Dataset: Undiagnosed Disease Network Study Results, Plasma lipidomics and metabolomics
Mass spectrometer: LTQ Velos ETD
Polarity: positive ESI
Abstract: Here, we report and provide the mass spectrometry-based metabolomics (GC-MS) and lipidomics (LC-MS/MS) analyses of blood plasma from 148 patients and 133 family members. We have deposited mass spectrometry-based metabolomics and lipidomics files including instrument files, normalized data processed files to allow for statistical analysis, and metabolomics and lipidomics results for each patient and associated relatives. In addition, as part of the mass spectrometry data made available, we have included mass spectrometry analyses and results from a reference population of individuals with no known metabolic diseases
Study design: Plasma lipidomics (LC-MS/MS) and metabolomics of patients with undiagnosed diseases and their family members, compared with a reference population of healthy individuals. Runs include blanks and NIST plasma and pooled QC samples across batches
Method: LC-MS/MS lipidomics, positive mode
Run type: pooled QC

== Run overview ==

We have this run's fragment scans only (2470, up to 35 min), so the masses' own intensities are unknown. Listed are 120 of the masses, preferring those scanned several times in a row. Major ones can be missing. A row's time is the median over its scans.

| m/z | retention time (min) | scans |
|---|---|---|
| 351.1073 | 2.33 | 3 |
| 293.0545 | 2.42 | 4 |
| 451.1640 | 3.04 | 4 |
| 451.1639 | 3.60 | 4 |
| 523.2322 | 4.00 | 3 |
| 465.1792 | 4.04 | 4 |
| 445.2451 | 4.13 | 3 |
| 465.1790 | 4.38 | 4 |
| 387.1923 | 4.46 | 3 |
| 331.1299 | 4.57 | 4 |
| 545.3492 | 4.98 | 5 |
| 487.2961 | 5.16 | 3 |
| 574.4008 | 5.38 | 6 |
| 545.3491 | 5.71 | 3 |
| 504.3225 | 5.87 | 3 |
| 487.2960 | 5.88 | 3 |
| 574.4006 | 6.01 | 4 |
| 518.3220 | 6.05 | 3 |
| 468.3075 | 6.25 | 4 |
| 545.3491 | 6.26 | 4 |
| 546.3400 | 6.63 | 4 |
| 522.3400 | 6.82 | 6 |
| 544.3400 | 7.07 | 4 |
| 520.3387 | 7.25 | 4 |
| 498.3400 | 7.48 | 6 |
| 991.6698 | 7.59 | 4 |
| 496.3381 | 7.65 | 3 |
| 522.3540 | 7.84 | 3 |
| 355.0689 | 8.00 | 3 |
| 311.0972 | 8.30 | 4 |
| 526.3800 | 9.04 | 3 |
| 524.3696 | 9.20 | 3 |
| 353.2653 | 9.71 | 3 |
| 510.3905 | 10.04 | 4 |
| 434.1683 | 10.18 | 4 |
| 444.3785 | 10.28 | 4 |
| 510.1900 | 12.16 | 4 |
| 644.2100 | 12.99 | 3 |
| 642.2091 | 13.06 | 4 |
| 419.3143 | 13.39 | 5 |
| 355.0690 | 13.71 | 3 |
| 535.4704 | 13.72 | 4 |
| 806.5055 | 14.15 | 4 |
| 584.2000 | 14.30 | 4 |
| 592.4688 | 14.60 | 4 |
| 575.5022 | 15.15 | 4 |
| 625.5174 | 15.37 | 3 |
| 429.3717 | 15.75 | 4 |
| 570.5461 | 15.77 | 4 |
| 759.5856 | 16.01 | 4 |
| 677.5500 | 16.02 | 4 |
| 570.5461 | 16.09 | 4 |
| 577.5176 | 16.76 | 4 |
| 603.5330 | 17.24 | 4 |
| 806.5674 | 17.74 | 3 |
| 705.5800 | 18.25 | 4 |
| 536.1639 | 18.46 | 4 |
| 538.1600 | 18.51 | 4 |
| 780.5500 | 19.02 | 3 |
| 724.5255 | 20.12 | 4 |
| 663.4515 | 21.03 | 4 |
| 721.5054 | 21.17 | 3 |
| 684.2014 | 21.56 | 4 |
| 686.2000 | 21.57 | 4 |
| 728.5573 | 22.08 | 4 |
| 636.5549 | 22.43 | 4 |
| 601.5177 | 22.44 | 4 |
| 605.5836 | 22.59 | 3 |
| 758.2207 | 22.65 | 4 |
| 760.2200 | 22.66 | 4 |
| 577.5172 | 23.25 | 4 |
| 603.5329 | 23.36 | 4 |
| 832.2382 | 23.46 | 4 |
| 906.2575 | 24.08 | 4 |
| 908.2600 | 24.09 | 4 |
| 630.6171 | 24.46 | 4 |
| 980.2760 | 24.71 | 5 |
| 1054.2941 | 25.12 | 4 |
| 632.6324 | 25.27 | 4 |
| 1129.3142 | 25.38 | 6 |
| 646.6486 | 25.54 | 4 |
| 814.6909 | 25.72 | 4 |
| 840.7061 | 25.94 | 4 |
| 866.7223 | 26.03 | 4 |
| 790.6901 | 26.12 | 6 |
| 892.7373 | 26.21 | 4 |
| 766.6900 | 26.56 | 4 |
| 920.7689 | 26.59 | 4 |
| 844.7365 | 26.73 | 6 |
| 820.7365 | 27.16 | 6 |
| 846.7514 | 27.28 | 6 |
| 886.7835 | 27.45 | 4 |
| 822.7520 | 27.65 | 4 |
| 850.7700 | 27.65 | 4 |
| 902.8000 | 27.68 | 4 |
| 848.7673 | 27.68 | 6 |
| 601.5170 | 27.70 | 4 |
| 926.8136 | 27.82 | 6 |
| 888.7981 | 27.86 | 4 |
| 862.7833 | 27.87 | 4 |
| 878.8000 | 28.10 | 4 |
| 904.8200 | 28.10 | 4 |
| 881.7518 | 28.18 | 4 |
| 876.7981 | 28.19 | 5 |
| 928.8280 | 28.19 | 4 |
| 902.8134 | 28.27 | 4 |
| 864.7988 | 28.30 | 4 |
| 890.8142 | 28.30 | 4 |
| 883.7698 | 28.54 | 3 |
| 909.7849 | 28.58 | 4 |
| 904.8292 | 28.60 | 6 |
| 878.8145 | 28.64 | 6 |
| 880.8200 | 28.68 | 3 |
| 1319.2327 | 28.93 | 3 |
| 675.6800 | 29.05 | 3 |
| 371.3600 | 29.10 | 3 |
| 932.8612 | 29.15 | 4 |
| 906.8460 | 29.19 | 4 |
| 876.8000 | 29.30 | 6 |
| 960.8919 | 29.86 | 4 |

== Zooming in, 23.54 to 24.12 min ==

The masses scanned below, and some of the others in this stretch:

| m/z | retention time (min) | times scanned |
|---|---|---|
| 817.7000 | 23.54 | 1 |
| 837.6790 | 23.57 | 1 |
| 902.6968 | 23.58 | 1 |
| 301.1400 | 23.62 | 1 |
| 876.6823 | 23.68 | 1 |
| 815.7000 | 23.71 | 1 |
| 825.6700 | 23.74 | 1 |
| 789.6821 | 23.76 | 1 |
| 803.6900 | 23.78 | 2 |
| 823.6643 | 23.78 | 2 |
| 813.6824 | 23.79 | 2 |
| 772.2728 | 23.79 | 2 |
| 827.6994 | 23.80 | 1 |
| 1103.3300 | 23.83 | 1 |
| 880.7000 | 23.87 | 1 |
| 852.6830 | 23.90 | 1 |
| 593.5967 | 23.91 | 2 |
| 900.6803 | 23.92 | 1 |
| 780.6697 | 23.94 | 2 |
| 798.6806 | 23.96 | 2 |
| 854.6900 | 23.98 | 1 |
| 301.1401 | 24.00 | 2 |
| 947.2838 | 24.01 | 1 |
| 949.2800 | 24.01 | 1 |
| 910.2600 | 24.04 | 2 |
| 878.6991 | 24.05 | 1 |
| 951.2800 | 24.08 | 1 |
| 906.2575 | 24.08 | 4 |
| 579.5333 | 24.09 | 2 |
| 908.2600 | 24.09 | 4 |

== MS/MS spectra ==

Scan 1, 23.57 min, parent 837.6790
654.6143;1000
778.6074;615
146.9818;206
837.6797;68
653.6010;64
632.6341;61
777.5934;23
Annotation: Neutral losses: C3H9N to 778.6074. Fragment formulas: 778.6074 C44H86NNaO6P+, 654.6143 C42H81NNaO2+, 632.6341 C42H82NO2+, 146.9818 C2H5NaO4P+. Likely the lipid SM 42:1;O2 (C47H95N2O6P, [M+Na]+).

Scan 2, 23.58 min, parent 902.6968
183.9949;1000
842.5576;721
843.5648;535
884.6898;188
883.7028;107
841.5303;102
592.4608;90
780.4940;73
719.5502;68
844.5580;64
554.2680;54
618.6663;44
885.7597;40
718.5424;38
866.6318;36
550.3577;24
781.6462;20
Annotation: Neutral losses: H2O to 884.6898. Ion formula probably C54H97NO7P+. This scan alone may not settle the call.

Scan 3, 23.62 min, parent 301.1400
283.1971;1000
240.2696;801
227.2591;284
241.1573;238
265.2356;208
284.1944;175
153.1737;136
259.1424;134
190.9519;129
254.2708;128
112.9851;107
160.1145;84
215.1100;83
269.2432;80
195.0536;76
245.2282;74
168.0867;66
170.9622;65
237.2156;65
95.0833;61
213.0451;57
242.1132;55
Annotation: Composition C16H22NaO4+; not identified further. This ion alone may not settle the call.

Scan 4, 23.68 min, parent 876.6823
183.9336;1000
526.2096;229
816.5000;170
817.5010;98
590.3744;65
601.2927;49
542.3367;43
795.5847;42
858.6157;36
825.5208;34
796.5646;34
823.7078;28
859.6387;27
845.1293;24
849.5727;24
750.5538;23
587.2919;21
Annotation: Ion formula probably C52H95NO7P+. This scan alone may not settle the call. Some main peaks are unassigned, so the spectrum may be mixed.

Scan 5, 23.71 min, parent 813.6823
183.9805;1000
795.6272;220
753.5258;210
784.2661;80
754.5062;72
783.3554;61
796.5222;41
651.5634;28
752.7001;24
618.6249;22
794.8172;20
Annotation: Ion formula probably C47H94N2O6P+. This scan alone may not settle the call.

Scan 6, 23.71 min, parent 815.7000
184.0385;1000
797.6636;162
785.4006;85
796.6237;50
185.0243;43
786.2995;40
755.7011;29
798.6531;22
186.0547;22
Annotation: Ion formula probably C47H96N2O6P+. This scan alone may not settle the call.

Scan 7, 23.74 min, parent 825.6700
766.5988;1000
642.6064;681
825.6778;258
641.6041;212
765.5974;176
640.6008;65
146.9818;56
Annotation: Neutral losses: C3H9N to 766.5988. Ion formula probably C46H93N2NaO6P+. The selected precursor is its M+2 isotope peak.

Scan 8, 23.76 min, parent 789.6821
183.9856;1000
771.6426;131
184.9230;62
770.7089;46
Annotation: Ion formula probably C45H94N2O6P+. This scan alone may not settle the call. Some main peaks are unassigned, so the spectrum may be mixed.

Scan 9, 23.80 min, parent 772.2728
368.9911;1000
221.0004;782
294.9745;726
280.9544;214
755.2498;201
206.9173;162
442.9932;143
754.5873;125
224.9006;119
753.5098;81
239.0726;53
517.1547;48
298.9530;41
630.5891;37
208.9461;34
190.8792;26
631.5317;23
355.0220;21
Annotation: Reads as siloxane background ion. This scan alone may not settle the call.

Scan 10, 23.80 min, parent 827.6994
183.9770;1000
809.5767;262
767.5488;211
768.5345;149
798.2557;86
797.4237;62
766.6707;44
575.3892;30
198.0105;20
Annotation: Ion formula probably C48H96N2O6P+. This scan alone may not settle the call. Some main peaks are unassigned, so the spectrum may be mixed.

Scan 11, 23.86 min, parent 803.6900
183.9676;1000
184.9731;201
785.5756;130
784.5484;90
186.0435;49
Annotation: Ion formula probably C46H94N2O6P+. The selected precursor is its M+2 isotope peak.

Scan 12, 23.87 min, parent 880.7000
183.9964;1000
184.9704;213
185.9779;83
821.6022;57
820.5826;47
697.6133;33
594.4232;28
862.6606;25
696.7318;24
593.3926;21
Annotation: Ion formula probably C52H97NO7P+. The selected precursor is its M+2 isotope peak.

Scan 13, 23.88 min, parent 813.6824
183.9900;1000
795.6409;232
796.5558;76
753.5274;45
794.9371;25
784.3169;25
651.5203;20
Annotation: Ion formula probably C47H94N2O6P+. This scan alone may not settle the call. Some main peaks are unassigned, so the spectrum may be mixed.

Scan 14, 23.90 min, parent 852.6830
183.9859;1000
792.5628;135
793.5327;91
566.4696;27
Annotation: Composition C50H95NO7P+; not identified further. This scan alone may not settle the call.

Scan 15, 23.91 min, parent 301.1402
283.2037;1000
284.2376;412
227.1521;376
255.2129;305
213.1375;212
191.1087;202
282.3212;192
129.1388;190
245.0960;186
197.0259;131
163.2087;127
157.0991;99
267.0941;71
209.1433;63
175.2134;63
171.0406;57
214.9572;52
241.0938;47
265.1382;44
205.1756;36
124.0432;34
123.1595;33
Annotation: Composition C16H22NaO4+; not identified further. This ion alone may not settle the call.

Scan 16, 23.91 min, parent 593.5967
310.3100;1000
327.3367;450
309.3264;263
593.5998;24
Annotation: [M+H]+ of C38H76N2O2; probably CCCCCCCCCCCCCCCCCC(=O)NCCNC(=O)CCCCCCCCCCCCCCCCC or a near isomer.

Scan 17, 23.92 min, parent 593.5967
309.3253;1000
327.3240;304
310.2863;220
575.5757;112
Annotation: Composition C38H77N2O2+; not identified further.

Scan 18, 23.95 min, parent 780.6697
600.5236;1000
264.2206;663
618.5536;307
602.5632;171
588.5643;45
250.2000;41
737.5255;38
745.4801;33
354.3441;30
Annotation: Composition C47H90NO7+; not identified further. This scan alone may not settle the call.

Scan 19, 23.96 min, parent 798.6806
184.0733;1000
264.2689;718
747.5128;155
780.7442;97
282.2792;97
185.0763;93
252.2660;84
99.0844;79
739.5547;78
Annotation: Peaks explained: 282.2792 C18H36NO+, 264.2689 C18H34N+. Fragments are those of a hexosylceramide. Mass fits HexCer 18:1;O2/23:0, C47H91NO8, as [M+H]+. Double-bond positions are not determined.

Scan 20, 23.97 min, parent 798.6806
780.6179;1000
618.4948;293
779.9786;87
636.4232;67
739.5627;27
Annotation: Composition C47H92NO8+; not identified further. This scan alone may not settle the call.

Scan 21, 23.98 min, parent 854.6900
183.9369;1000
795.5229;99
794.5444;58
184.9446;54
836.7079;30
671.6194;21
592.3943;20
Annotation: Ion formula probably C50H95NO7P+. The selected precursor is its M+2 isotope peak.

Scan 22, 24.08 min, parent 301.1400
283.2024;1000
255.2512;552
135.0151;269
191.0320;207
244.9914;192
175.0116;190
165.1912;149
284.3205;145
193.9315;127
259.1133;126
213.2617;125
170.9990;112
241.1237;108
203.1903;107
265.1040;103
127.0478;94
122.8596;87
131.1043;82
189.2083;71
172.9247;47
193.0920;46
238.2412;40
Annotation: Composition C16H22NaO4+; not identified further. This ion alone may not settle the call.

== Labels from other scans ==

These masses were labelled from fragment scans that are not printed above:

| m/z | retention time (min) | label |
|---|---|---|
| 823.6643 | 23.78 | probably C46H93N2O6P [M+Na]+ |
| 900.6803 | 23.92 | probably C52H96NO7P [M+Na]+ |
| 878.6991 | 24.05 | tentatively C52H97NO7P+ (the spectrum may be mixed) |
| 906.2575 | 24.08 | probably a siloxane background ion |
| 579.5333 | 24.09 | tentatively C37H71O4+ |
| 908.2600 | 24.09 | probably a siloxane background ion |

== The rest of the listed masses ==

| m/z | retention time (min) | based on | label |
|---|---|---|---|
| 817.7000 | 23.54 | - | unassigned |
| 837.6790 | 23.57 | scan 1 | likely SM 42:1;O2, C47H95N2O6P [M+Na]+ |
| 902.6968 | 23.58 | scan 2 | tentatively C54H97NO7P+ |
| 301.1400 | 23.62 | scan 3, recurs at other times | probably C16H22NaO4+ (perhaps background, or a peak's tail) |
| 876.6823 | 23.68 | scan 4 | tentatively C52H95NO7P+ (the spectrum may be mixed) |
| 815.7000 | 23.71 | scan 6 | tentatively C47H96N2O6P+ |
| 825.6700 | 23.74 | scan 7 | perhaps an isotope peak of C46H93N2NaO6P+ |
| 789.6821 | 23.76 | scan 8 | tentatively C45H94N2O6P+ (the spectrum may be mixed) |
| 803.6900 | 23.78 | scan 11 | perhaps an isotope peak of C46H94N2O6P+ |
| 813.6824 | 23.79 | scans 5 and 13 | tentatively C47H94N2O6P+ |
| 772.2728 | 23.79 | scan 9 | probably a siloxane background ion |
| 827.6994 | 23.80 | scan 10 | tentatively C48H96N2O6P+ (the spectrum may be mixed) |
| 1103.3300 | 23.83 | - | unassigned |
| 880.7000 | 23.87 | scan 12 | perhaps an isotope peak of C52H97NO7P+ |
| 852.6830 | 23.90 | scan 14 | probably C50H95NO7P+ |
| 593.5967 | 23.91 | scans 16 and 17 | likely CCCCCCCCCCCCCCCCCC(=O)NCCNC(=O)CCCCCCCCCCCCCCCCC or an isomer, C38H76N2O2 [M+H]+, usually a lab contaminant |
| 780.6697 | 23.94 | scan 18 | probably C47H90NO7+ |
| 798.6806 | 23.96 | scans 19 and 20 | HexCer 18:1;O2/23:0, C47H91NO8 [M+H]+ |
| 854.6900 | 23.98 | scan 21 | perhaps an isotope peak of C50H95NO7P+ |
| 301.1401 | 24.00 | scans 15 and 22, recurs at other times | probably C16H22NaO4+ (perhaps background, or a peak's tail) |
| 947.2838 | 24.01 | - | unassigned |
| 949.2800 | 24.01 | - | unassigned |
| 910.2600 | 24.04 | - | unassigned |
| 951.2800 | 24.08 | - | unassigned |